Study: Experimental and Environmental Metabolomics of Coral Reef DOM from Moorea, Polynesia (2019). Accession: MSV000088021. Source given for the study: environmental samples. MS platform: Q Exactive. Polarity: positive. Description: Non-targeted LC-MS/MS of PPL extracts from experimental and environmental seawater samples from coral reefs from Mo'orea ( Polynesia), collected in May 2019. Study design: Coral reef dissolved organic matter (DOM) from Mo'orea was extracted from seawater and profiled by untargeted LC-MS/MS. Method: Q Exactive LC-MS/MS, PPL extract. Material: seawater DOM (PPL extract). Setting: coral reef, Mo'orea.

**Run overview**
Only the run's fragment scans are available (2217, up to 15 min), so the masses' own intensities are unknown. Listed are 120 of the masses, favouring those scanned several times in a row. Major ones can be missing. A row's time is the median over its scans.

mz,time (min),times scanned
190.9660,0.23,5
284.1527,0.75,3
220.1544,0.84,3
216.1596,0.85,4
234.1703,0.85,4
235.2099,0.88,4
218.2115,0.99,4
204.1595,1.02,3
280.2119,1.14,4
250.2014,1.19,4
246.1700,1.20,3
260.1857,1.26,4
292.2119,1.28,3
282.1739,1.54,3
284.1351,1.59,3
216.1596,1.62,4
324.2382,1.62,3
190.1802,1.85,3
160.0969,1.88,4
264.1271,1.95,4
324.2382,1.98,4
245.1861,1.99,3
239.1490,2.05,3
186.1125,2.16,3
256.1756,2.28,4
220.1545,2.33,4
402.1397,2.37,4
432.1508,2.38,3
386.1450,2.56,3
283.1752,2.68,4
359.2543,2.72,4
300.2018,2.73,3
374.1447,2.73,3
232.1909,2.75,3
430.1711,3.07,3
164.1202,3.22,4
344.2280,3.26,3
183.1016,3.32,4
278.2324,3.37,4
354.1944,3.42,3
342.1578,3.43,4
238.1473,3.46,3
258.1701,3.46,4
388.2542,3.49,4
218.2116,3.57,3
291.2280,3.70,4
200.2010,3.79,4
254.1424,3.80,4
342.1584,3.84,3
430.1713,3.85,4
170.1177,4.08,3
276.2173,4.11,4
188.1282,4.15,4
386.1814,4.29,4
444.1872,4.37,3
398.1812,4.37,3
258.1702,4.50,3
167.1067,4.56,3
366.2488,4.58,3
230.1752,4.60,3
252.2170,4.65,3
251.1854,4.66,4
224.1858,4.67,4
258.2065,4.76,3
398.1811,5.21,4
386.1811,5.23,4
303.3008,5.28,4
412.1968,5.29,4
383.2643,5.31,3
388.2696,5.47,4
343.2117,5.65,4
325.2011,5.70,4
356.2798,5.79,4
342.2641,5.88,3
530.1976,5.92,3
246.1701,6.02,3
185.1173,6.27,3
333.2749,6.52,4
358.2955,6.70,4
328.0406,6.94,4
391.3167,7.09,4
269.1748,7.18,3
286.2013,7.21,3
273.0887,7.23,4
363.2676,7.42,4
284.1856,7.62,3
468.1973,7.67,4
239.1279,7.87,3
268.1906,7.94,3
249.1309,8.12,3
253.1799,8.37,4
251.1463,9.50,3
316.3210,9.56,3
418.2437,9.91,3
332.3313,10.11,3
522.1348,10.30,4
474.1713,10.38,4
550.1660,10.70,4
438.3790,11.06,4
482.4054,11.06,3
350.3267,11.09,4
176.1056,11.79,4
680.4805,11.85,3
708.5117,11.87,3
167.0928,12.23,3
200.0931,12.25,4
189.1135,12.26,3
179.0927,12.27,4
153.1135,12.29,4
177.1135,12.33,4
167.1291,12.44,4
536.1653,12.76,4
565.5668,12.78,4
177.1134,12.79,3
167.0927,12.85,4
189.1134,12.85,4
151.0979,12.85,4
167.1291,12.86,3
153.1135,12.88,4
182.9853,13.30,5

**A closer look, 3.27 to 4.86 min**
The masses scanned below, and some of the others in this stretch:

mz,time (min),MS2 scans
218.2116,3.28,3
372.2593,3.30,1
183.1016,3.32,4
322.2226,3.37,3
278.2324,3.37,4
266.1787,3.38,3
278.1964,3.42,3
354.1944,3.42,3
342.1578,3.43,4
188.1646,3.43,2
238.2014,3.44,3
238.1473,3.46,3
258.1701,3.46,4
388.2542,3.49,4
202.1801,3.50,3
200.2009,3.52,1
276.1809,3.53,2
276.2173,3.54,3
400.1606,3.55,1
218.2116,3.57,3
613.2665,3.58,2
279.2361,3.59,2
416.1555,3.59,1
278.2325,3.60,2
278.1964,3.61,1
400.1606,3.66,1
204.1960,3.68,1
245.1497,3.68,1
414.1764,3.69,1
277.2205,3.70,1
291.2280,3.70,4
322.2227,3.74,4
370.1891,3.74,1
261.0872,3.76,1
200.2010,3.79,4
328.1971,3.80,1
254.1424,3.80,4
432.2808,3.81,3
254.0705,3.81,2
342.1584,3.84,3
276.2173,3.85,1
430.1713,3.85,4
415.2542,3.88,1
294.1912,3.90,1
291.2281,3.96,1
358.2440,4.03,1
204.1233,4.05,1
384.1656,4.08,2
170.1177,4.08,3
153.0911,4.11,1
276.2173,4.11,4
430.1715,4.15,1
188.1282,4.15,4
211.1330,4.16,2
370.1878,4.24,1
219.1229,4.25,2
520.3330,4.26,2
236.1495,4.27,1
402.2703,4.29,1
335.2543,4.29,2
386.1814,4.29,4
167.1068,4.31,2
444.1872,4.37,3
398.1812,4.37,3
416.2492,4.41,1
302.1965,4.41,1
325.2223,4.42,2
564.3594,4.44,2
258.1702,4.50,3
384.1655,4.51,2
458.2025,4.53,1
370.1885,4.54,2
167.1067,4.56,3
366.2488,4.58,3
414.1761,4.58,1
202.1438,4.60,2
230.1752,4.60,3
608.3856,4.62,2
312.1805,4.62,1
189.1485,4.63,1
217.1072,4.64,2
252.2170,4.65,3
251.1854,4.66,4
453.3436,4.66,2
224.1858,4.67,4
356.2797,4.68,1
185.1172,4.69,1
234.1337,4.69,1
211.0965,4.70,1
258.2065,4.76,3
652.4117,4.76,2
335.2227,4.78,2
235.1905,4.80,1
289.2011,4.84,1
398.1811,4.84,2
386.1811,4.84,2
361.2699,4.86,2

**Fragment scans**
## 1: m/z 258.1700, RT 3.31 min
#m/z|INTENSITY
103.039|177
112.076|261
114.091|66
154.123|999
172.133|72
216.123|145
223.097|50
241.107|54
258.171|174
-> Ion formula C13H24NO4+; adduct and structure open.
Peaks:
  258.171: C13H24NO4+ (precursor)
  216.123: C10H18NO4+ (loss of C3H6)
  172.133: C9H18NO2+ (loss of C4H6O2)
  154.123: C9H16NO+
  114.091: C6H12NO+
  112.076: C6H10NO+
  103.039: C4H7O3+

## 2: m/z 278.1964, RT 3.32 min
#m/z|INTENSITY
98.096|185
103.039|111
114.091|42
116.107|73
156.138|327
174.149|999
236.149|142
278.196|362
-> Ion formula C13H28NO5+; adduct and structure open. Likely class: Carboxylic acids and derivatives.
Peaks:
  278.196: C13H28NO5+ (precursor)
  236.149: C10H22NO5+ (loss of C3H6)
  174.149: C9H20NO2+
  156.138: C9H18NO+
  116.107: C6H14NO+
  114.091: C6H12NO+
  103.039: C4H7O3+
  98.096: C6H12N+

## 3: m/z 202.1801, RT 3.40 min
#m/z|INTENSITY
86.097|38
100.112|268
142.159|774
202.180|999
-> Ion C11H24NO2+, likely [M+H]+ of C11H23NO2; structure open. Likely class: Carboxylic acids and derivatives.
Peaks:
  202.180: C11H24NO2+ (precursor)
  142.159: C9H20N+ (loss of C2H4O2)
  100.112: C6H14N+
  86.097: C5H12N+

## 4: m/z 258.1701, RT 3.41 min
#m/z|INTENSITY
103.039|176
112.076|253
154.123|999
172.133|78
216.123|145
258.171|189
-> Ion formula C13H24NO4+; adduct and structure open.
Peaks:
  258.171: C13H24NO4+ (precursor)
  216.123: C10H18NO4+ (loss of C3H6)
  172.133: C9H18NO2+ (loss of C4H6O2)
  154.123: C9H16NO+
  112.076: C6H10NO+
  103.039: C4H7O3+

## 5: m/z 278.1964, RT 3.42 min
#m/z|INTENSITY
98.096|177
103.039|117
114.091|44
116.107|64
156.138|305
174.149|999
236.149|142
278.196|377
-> Ion formula C13H28NO5+; adduct and structure open. Likely class: Carboxylic acids and derivatives.
Peaks:
  278.196: C13H28NO5+ (precursor)
  236.149: C10H22NO5+ (loss of C3H6)
  174.149: C9H20NO2+
  156.138: C9H18NO+
  116.107: C6H14NO+
  114.091: C6H12NO+
  103.039: C4H7O3+
  98.096: C6H12N+

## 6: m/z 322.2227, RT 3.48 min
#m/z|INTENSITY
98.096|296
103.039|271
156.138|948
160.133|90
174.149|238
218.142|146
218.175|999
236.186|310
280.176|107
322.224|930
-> Ion formula C15H32NO6+; adduct and structure open.
Peaks:
  322.224: C15H32NO6+ (precursor)
  280.176: C12H26NO6+ (loss of C3H6)
  236.186: C11H26NO4+ (loss of C4H6O2)
  218.175: C11H24NO3+
  174.149: C9H20NO2+
  160.133: C8H18NO2+
  156.138: C9H18NO+
  103.039: C4H7O3+
  98.096: C6H12N+

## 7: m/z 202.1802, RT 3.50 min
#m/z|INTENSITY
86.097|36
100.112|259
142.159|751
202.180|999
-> Ion C11H24NO2+, likely [M+H]+ of C11H23NO2; structure open. Likely class: Carboxylic acids and derivatives.
Peaks:
  202.180: C11H24NO2+ (precursor)
  142.159: C9H20N+ (loss of C2H4O2)
  100.112: C6H14N+
  86.097: C5H12N+

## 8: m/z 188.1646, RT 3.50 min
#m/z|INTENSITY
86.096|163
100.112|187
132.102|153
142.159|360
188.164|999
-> Ion C10H22NO2+, likely [M+H]+ of C10H21NO2; structure open. Likely class: Carboxylic acids and derivatives.
Peaks:
  188.164: C10H22NO2+ (precursor)
  142.159: C9H20N+ (loss of CH2O2)
  132.102: C6H14NO2+ (loss of C4H8)
  100.112: C6H14N+ (loss of C4H8O2)
  86.096: C5H12N+
Structure candidates for C10H21NO2 [M+H]+, most likely first:
  2-(dibutylamino)acetic acid, CCCCN(CCCC)CC(=O)O 0.36
  other 0.64

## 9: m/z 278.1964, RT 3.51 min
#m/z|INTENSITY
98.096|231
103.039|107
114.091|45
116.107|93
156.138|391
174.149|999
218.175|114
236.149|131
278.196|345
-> Ion formula C13H28NO5+; adduct and structure open. Likely class: Carboxylic acids and derivatives.
Peaks:
  278.196: C13H28NO5+ (precursor)
  236.149: C10H22NO5+ (loss of C3H6)
  218.175: C11H24NO3+ (loss of C2H4O2)
  174.149: C9H20NO2+
  156.138: C9H18NO+
  116.107: C6H14NO+
  114.091: C6H12NO+
  103.039: C4H7O3+
  98.096: C6H12N+

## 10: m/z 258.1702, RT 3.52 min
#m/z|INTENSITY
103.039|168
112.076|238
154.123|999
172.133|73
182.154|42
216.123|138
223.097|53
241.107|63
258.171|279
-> Ion formula C13H24NO4+; adduct and structure open.
Peaks:
  258.171: C13H24NO4+ (precursor)
  216.123: C10H18NO4+ (loss of C3H6)
  182.154: C11H20NO+ (loss of C2H4O3)
  172.133: C9H18NO2+ (loss of C4H6O2)
  154.123: C9H16NO+
  112.076: C6H10NO+
  103.039: C4H7O3+

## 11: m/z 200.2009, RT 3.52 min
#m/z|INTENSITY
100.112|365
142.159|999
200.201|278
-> Ion C12H26NO+, likely [M+H]+ of C12H25NO; structure open.
Peaks:
  200.201: C12H26NO+ (precursor)
  142.159: C9H20N+ (loss of C3H6O)
  100.112: C6H14N+
Structure candidates for C12H25NO [M+H]+, most likely first:
  4-(dibutylamino)butan-2-one, CCCCN(CCCC)CCC(C)=O 0.11
  other 0.89

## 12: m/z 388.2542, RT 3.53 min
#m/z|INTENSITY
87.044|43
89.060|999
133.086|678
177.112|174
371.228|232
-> Best structure, with high confidence: Octaethylene glycol, OCCOCCOCCOCCOCCOCCOCCOCCO (C16H34O9, [M+NH4]+). Likely class: Organooxygen compounds.
Peaks:
  371.228: C16H35O9+ (loss of NH3)
  177.112: C8H17O4+
  133.086: C6H13O3+
  89.060: C4H9O2+
  87.044: C4H7O2+
Structure candidates for C16H34O9 [M+NH4]+, most likely first:
  Octaethylene glycol, OCCOCCOCCOCCOCCOCCOCCOCCO 0.91
  other 0.09

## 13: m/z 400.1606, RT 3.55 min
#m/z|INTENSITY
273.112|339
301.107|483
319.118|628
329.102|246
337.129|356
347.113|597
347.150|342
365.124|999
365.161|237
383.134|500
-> Ion C18H26NO9+, likely [M+NH4]+ of C18H22O9; structure open.
Peaks:
  383.134: C18H23O9+ (loss of NH3)
  365.124: C18H21O8+ (loss of H2O + NH3)
  347.113: C18H19O7+ (loss of 2 H2O + NH3)
  337.129: C17H21O7+ (loss of CH5NO2)
  329.102: C18H17O6+
  319.118: C17H19O6+
  301.107: C17H17O5+
  273.112: C16H17O4+

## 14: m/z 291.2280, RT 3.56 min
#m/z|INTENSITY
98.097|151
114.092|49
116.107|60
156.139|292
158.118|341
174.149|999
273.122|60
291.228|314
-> Ion C14H31N2O4+, likely [M+H]+ of C14H30N2O4; structure open. Likely class: Carboxylic acids and derivatives.
Peaks:
  291.228: C14H31N2O4+ (precursor)
  174.149: C9H20NO2+
  158.118: C8H16NO2+
  156.139: C9H18NO+
  116.107: C6H14NO+
  114.092: C6H12NO+
  98.097: C6H12N+

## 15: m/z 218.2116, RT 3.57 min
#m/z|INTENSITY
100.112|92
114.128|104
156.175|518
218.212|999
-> Ion formula C12H28NO2+; adduct and structure open.
Peaks:
  218.212: C12H28NO2+ (precursor)
  156.175: C10H22N+ (loss of C2H6O2)
  114.128: C7H16N+
  100.112: C6H14N+

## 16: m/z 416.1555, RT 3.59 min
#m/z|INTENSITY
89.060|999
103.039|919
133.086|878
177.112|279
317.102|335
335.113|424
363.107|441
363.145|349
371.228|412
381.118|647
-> Ion C18H26NO10+, likely [M+NH4]+ of C18H22O10; structure open.
Peaks:
  381.118: C18H21O9+ (loss of H2O + NH3)
  363.107: C18H19O8+ (loss of 2 H2O + NH3)
  335.113: C17H19O7+
  317.102: C17H17O6+
  177.112: C8H17O4+
  133.086: C6H13O3+
  103.039: C4H7O3+
  89.060: C4H9O2+

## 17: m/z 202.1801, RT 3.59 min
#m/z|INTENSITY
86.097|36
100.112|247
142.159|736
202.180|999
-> Ion C11H24NO2+, likely [M+H]+ of C11H23NO2; structure open. Likely class: Carboxylic acids and derivatives.
Peaks:
  202.180: C11H24NO2+ (precursor)
  142.159: C9H20N+ (loss of C2H4O2)
  100.112: C6H14N+
  86.097: C5H12N+

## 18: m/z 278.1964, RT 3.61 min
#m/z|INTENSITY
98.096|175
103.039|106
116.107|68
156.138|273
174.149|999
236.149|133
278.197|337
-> Ion formula C13H28NO5+; adduct and structure open. Likely class: Carboxylic acids and derivatives.
Peaks:
  278.197: C13H28NO5+ (precursor)
  236.149: C10H22NO5+ (loss of C3H6)
  174.149: C9H20NO2+
  156.138: C9H18NO+
  116.107: C6H14NO+
  103.039: C4H7O3+
  98.096: C6H12N+

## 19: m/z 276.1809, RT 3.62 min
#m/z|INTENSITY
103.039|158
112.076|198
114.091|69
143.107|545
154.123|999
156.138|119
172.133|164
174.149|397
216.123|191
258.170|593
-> Tentative composition C13H26NO5+.
Peaks:
  258.170: C13H24NO4+ (loss of H2O)
  216.123: C10H18NO4+ (loss of C3H8O)
  174.149: C9H20NO2+
  172.133: C9H18NO2+
  156.138: C9H18NO+
  154.123: C9H16NO+
  143.107: C8H15O2+
  114.091: C6H12NO+
  112.076: C6H10NO+
  103.039: C4H7O3+

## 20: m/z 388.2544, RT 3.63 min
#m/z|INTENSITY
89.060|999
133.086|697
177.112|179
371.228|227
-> Best structure, with high confidence: Octaethylene glycol, OCCOCCOCCOCCOCCOCCOCCOCCO (C16H34O9, [M+NH4]+). Likely class: Organooxygen compounds.
Peaks:
  371.228: C16H35O9+ (loss of NH3)
  177.112: C8H17O4+
  133.086: C6H13O3+
  89.060: C4H9O2+
Structure candidates for C16H34O9 [M+NH4]+, most likely first:
  Octaethylene glycol, OCCOCCOCCOCCOCCOCCOCCOCCO 0.91
  other 0.09

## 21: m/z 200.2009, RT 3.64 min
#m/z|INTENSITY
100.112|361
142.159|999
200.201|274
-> Ion C12H26NO+, likely [M+H]+ of C12H25NO; structure open.
Peaks:
  200.201: C12H26NO+ (precursor)
  142.159: C9H20N+ (loss of C3H6O)
  100.112: C6H14N+
Structure candidates for C12H25NO [M+H]+, most likely first:
  4-(dibutylamino)butan-2-one, CCCCN(CCCC)CCC(C)=O 0.11
  other 0.89

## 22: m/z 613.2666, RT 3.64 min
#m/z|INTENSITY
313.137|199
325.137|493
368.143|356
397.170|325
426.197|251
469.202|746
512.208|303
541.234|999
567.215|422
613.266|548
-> No confident match or formula.

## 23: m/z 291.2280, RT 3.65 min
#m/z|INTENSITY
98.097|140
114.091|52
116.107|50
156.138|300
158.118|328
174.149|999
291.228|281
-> Ion C14H31N2O4+, likely [M+H]+ of C14H30N2O4; structure open. Likely class: Carboxylic acids and derivatives.
Peaks:
  291.228: C14H31N2O4+ (precursor)
  174.149: C9H20NO2+
  158.118: C8H16NO2+
  156.138: C9H18NO+
  116.107: C6H14NO+
  114.091: C6H12NO+
  98.097: C6H12N+

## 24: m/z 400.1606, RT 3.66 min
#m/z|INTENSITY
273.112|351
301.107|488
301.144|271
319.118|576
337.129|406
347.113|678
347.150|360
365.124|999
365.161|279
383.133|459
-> Ion C18H26NO9+, likely [M+NH4]+ of C18H22O9; structure open.
Peaks:
  383.133: C18H23O9+ (loss of NH3)
  365.124: C18H21O8+ (loss of H2O + NH3)
  347.113: C18H19O7+ (loss of 2 H2O + NH3)
  337.129: C17H21O7+ (loss of CH5NO2)
  319.118: C17H19O6+
  301.107: C17H17O5+
  273.112: C16H17O4+

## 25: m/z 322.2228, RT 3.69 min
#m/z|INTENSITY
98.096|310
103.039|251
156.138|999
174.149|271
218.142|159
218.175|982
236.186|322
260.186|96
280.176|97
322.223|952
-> Ion formula C15H32NO6+; adduct and structure open.
Peaks:
  322.223: C15H32NO6+ (precursor)
  280.176: C12H26NO6+ (loss of C3H6)
  260.186: C13H26NO4+ (loss of C2H6O2)
  236.186: C11H26NO4+ (loss of C4H6O2)
  218.175: C11H24NO3+
  174.149: C9H20NO2+
  156.138: C9H18NO+
  103.039: C4H7O3+
  98.096: C6H12N+

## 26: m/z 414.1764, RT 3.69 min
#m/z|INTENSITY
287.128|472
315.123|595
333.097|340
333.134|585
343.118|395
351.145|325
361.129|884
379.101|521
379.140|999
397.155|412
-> Ion C19H28NO9+, likely [M+NH4]+ of C19H24O9; structure open.
Peaks:
  379.140: C19H23O8+ (loss of H2O + NH3)
  361.129: C19H21O7+ (loss of 2 H2O + NH3)
  351.145: C18H23O7+ (loss of CH5NO2)
  343.118: C19H19O6+
  333.134: C18H21O6+
  333.097: C17H17O7+
  315.123: C18H19O5+
  287.128: C17H19O4+

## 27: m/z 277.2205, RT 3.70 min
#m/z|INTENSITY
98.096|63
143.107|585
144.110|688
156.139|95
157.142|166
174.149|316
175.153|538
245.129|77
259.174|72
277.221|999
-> Tentative composition C14H30NO4+. The selected precursor is its M+1 isotope peak.

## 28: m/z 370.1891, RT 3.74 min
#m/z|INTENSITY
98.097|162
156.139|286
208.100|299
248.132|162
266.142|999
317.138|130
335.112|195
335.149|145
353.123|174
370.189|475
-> Formula candidates: C17H29N3O4P+, score 0.26; C15H32NO7S+, score 0.11; C18H29ClN3O3+, score 0.09. Low-mass fragments fit 156.139 C9H18NO+, 98.097 C6H12N+.

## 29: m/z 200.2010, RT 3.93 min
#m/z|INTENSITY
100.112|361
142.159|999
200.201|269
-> Ion C12H26NO+, likely [M+H]+ of C12H25NO; structure open.
Peaks:
  200.201: C12H26NO+ (precursor)
  142.159: C9H20N+ (loss of C3H6O)
  100.112: C6H14N+
Structure candidates for C12H25NO [M+H]+, most likely first:
  4-(dibutylamino)butan-2-one, CCCCN(CCCC)CCC(C)=O 0.39
  other 0.61

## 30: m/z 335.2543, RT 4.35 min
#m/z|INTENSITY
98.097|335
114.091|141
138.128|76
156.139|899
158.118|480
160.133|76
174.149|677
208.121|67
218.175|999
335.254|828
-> Tentative composition C16H35N2O5+. Another ion of the same compound would help confirm this.
Peaks:
  335.254: C16H35N2O5+ (precursor)
  218.175: C11H24NO3+
  174.149: C9H20NO2+
  160.133: C8H18NO2+
  158.118: C8H16NO2+
  156.139: C9H18NO+
  138.128: C9H16N+
  114.091: C6H12NO+
  98.097: C6H12N+

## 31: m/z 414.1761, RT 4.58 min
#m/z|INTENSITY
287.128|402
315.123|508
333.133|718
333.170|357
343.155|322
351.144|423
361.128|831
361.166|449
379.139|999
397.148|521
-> Ion formula C19H28NO9+; adduct and structure open.
Peaks:
  379.139: C19H23O8+ (loss of H2O + NH3)
  361.128: C19H21O7+ (loss of 2 H2O + NH3)
  351.144: C18H23O7+ (loss of CH5NO2)
  333.133: C18H21O6+
  315.123: C18H19O5+
  287.128: C17H19O4+

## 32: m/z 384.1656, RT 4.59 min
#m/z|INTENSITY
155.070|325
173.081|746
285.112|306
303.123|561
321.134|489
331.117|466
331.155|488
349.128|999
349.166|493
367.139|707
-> Ion C18H26NO8+, likely [M+NH4]+ of C18H22O8; structure open.
Peaks:
  367.139: C18H23O8+ (loss of NH3)
  349.128: C18H21O7+ (loss of H2O + NH3)
  331.117: C18H19O6+ (loss of 2 H2O + NH3)
  321.134: C17H21O6+ (loss of CH5NO2)
  303.123: C17H19O5+
  285.112: C17H17O4+
  173.081: C8H13O4+
  155.070: C8H11O3+

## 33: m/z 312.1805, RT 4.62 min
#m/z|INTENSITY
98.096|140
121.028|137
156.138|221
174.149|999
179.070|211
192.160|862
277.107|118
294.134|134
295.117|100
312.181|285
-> Ion formula C16H26NO5+; adduct and structure open. Likely class: Benzene and substituted derivatives.
Peaks:
  312.181: C16H26NO5+ (precursor)
  192.160: C9H22NO3+
  179.070: C10H11O3+
  174.149: C9H20NO2+
  156.138: C9H18NO+
  121.028: C7H5O2+
  98.096: C6H12N+

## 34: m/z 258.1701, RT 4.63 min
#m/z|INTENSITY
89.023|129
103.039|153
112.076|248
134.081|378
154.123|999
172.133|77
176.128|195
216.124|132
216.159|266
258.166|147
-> Tentative composition C13H24NO4+. Another ion of the same compound would help confirm this.
Peaks:
  216.159: C11H22NO3+ (loss of C2H2O)
  216.124: C10H18NO4+ (loss of C3H6)
  176.128: C8H18NO3+ (loss of C5H6O)
  172.133: C9H18NO2+ (loss of C4H6O2)
  154.123: C9H16NO+
  103.039: C4H7O3+
  89.023: C3H5O3+

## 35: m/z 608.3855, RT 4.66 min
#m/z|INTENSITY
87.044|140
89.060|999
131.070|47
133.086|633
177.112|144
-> Level 3: C26H54O14 | [M+NH4]+ | HO-PEG13-OH or isomer | OCCOCCOCCOCCOCCOCCOCCOCCOCCOCCOCCOCCOCCO.
Peaks:
  177.112: C8H17O4+
  133.086: C6H13O3+
  89.060: C4H9O2+
  87.044: C4H7O2+

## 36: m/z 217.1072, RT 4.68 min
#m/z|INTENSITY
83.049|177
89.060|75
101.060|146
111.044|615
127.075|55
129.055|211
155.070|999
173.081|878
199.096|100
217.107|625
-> Ion formula C10H17O5+; adduct and structure open.
Peaks:
  217.107: C10H17O5+ (precursor)
  199.096: C10H15O4+ (loss of H2O)
  173.081: C8H13O4+ (loss of C2H4O)
  155.070: C8H11O3+ (loss of C2H6O2)
  129.055: C6H9O3+ (loss of C4H8O2)
  127.075: C7H11O2+ (loss of C3H6O3)
  111.044: C6H7O2+
  101.060: C5H9O2+
  89.060: C4H9O2+
  83.049: C5H7O+

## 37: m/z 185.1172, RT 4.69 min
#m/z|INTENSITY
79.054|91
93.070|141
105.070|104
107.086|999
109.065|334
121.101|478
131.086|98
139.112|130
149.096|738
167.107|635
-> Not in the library, but it fragments like Loliolide (CC1(C)CC(O)CC2(C)OC(=O)C=C12) offset by -12.0000 = -C. Formula C10H16O3, [M+H]+. The scaffold is a hypothesis.
Peaks:
  167.107: C10H15O2+ (loss of H2O)
  149.096: C10H13O+ (loss of 2 H2O)
  139.112: C9H15O+ (loss of CH2O2)
  131.086: C10H11+ (loss of 3 H2O)
  121.101: C9H13+ (loss of CH2O2 + H2O)
  109.065: C7H9O+ (loss of C3H8O2)
  107.086: C8H11+ (loss of C2H6O3)
  105.070: C8H9+
  93.070: C7H9+ (loss of C3H8O3)
  79.054: C6H7+

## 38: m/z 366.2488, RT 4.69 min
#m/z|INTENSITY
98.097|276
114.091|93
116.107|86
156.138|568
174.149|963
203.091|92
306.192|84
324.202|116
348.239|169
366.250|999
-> Tentative composition C17H36NO7+.
Peaks:
  366.250: C17H36NO7+ (precursor)
  348.239: C17H34NO6+ (loss of H2O)
  324.202: C14H30NO7+ (loss of C3H6)
  306.192: C14H28NO6+ (loss of C3H8O)
  174.149: C9H20NO2+
  156.138: C9H18NO+
  116.107: C6H14NO+
  114.091: C6H12NO+
  98.097: C6H12N+

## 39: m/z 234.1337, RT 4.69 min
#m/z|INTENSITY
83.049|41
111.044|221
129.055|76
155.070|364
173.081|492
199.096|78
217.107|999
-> Ion formula C10H20NO5+; adduct and structure open.
Peaks:
  217.107: C10H17O5+ (loss of NH3)
  199.096: C10H15O4+ (loss of H2O + NH3)
  173.081: C8H13O4+ (loss of C2H7NO)
  155.070: C8H11O3+
  129.055: C6H9O3+
  111.044: C6H7O2+
  83.049: C5H7O+

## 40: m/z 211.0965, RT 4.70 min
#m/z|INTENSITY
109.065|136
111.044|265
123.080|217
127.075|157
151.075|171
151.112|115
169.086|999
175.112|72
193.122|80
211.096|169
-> Ion C11H15O4+, likely [M+H]+ of C11H14O4; structure open.
Peaks:
  211.096: C11H15O4+ (precursor)
  169.086: C9H13O3+ (loss of C2H2O)
  151.075: C9H11O2+ (loss of C2H4O2)
  127.075: C7H11O2+ (loss of C4H4O2)
  123.080: C8H11O+ (loss of C3H4O3)
  111.044: C6H7O2+
  109.065: C7H9O+

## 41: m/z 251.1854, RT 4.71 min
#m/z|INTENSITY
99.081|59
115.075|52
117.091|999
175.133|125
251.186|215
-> Ion C12H27O5+, likely [M+H]+ of C12H26O5; structure open. Likely class: Organooxygen compounds.
Peaks:
  251.186: C12H27O5+ (precursor)
  175.133: C9H19O3+ (loss of C3H8O2)
  117.091: C6H13O2+
  115.075: C6H11O2+
  99.081: C6H11O+
Structure candidates for C12H26O5 [M+H]+, most likely first:
  CC(O)COCC(C)OC(C)COCC(C)O 0.29
  Tetrapropylene glycol, CC(O)COC(C)COC(C)COC(C)CO 0.18
  CC(O)COC(C)COCC(C)OCC(C)O 0.17
  1-[2-[2-(2-hydroxypropoxy)propoxy]propoxy]propan-2-ol, CC(O)COCC(C)OCC(C)OCC(C)O 0.09
  3-[3-[3-(3-hydroxypropoxy)propoxy]propoxy]propan-1-ol, OCCCOCCCOCCCOCCCO 0.09
  other 0.18

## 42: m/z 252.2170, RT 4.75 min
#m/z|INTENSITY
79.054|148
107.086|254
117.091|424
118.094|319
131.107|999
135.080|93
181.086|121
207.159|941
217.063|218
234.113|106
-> Ion C12H30NO4+, likely [M+NH4]+ of C12H26O4; structure open. Likely class: Organooxygen compounds.
Peaks:
  207.159: C10H23O4+ (loss of C2H7N)
  131.107: C7H15O2+
  117.091: C6H13O2+
  107.086: C8H11+
  79.054: C6H7+

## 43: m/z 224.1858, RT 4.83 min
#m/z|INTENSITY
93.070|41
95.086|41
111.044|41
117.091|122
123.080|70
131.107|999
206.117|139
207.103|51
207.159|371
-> Ion C10H26NO4+, likely [M+NH4]+ of C10H22O4; structure open. Likely class: Organooxygen compounds.
Peaks:
  207.159: C10H23O4+ (loss of NH3)
  131.107: C7H15O2+
  123.080: C8H11O+
  117.091: C6H13O2+
  95.086: C7H11+
  93.070: C7H9+
Structure candidates for C10H22O4 [M+NH4]+, most likely first:
  COCC(C)OCC(C)OCC(C)O 0.19
  1-[1-(2-methoxypropoxy)propan-2-yloxy]propan-2-ol, COC(C)COCC(C)OCC(C)O 0.05
  3-[3-(3-methoxypropoxy)propoxy]propan-1-ol, COCCCOCCCOCCCO 0.04
  1-[2-(2-methoxypropoxy)propoxy]propan-2-ol, COC(C)COC(C)COCC(C)O 0.04
  other 0.68

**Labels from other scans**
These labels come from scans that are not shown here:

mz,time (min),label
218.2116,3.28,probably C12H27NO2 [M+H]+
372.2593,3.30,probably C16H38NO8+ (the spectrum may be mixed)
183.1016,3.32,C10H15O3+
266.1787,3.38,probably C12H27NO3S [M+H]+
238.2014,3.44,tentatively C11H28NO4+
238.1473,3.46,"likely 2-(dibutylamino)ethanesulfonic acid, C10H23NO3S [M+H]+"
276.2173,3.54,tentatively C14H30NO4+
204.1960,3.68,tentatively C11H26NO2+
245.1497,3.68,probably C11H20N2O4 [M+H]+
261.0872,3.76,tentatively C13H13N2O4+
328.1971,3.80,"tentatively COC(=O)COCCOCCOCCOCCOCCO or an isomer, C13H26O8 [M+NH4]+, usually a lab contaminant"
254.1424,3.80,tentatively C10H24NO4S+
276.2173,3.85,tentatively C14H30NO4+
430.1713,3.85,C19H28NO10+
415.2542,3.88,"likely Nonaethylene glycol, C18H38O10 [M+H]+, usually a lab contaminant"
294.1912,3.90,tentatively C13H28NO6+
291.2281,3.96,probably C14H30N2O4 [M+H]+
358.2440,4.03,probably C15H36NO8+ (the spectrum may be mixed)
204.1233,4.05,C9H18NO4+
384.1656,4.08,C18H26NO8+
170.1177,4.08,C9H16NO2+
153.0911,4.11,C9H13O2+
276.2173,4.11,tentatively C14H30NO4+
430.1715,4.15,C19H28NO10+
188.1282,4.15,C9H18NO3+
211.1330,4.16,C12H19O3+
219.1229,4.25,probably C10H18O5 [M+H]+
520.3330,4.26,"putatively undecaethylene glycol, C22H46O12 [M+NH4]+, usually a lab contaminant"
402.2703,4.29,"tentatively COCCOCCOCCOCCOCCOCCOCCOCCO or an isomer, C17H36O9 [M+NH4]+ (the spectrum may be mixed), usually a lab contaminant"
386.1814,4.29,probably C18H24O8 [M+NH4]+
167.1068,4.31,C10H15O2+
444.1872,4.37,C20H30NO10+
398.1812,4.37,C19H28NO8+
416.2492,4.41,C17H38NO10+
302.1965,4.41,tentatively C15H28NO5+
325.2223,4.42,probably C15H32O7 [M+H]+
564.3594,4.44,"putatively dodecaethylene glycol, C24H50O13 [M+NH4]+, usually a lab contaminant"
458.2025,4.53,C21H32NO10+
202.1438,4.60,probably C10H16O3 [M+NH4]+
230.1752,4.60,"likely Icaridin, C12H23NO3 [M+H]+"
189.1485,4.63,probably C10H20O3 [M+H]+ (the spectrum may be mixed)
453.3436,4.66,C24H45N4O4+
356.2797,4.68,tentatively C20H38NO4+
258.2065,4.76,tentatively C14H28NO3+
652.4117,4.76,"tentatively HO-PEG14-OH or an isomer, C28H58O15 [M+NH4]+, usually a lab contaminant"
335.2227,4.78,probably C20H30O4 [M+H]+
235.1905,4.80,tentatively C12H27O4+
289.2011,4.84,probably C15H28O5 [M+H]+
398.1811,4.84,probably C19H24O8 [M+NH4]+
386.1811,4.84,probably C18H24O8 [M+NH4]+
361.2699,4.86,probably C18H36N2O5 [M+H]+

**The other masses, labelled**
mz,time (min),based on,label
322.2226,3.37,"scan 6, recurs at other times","C15H32NO6+ (perhaps background, or a peak's tail)"
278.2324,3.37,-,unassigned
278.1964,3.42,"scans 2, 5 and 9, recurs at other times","C13H28NO5+ (perhaps background, or a peak's tail)"
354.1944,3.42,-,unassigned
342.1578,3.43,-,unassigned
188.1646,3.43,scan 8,probably C10H21NO2 [M+H]+
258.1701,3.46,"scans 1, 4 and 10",C13H24NO4+
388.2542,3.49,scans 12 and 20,"Octaethylene glycol, C16H34O9 [M+NH4]+, usually a lab contaminant"
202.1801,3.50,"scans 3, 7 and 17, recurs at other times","probably C11H23NO2 [M+H]+ (perhaps background, or a peak's tail)"
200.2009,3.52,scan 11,probably C12H25NO [M+H]+
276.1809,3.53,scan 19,tentatively C13H26NO5+
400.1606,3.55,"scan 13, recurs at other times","probably C18H22O9 [M+NH4]+ (perhaps background, or a peak's tail)"
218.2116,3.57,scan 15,C12H28NO2+
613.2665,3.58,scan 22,unassigned
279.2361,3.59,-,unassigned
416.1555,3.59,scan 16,probably C18H22O10 [M+NH4]+
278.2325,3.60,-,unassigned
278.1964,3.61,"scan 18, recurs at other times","C13H28NO5+ (perhaps background, or a peak's tail)"
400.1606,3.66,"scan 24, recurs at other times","probably C18H22O9 [M+NH4]+ (perhaps background, or a peak's tail)"
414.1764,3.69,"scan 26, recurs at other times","probably C19H24O9 [M+NH4]+ (perhaps background, or a peak's tail)"
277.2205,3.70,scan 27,perhaps an isotope peak of C14H30NO4+
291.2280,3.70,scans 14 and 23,probably C14H30N2O4 [M+H]+
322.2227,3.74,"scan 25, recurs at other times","C15H32NO6+ (perhaps background, or a peak's tail)"
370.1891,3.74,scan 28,unassigned
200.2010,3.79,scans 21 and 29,probably C12H25NO [M+H]+
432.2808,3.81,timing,"probably [M+NH4]+ of the molecule that gives 415.2542 (likely Nonaethylene glycol), usually a lab contaminant"
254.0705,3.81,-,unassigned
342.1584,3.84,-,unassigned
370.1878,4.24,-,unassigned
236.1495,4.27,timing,probably [M+NH4]+ of the molecule that gives 219.1229 (C10H18O5)
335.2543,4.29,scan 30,tentatively C16H35N2O5+
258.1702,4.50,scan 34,tentatively C13H24NO4+
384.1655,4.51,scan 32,probably C18H22O8 [M+NH4]+
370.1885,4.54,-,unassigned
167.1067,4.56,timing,probably [M+H-H2O]+ of the molecule that gives 202.1438 (C10H16O3)
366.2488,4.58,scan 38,tentatively C17H36NO7+
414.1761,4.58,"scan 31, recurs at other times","C19H28NO9+ (perhaps background, or a peak's tail)"
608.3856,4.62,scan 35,"tentatively HO-PEG13-OH or an isomer, C26H54O14 [M+NH4]+, usually a lab contaminant"
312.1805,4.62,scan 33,C16H26NO5+
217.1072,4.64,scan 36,C10H17O5+
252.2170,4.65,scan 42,probably C12H26O4 [M+NH4]+
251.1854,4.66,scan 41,probably C12H26O5 [M+H]+
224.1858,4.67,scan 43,probably C10H22O4 [M+NH4]+
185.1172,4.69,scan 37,probably C10H16O3 [M+H]+
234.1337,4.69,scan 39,C10H20NO5+
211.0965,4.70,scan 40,probably C11H14O4 [M+H]+

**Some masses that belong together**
- At 3.88 min, 2 masses probably come from one molecule, likely Nonaethylene glycol (C18H38O10), usually a lab contaminant: 415.2542 [M+H]+ and 432.2808 [M+NH4]+.
- At 4.25 min, 2 masses probably come from one molecule, C10H18O5: 219.1229 [M+H]+ and 236.1495 [M+NH4]+.
- At 4.60 min, 2 masses probably come from one molecule, C10H16O3: 202.1438 [M+NH4]+ and 167.1067 [M+H-H2O]+.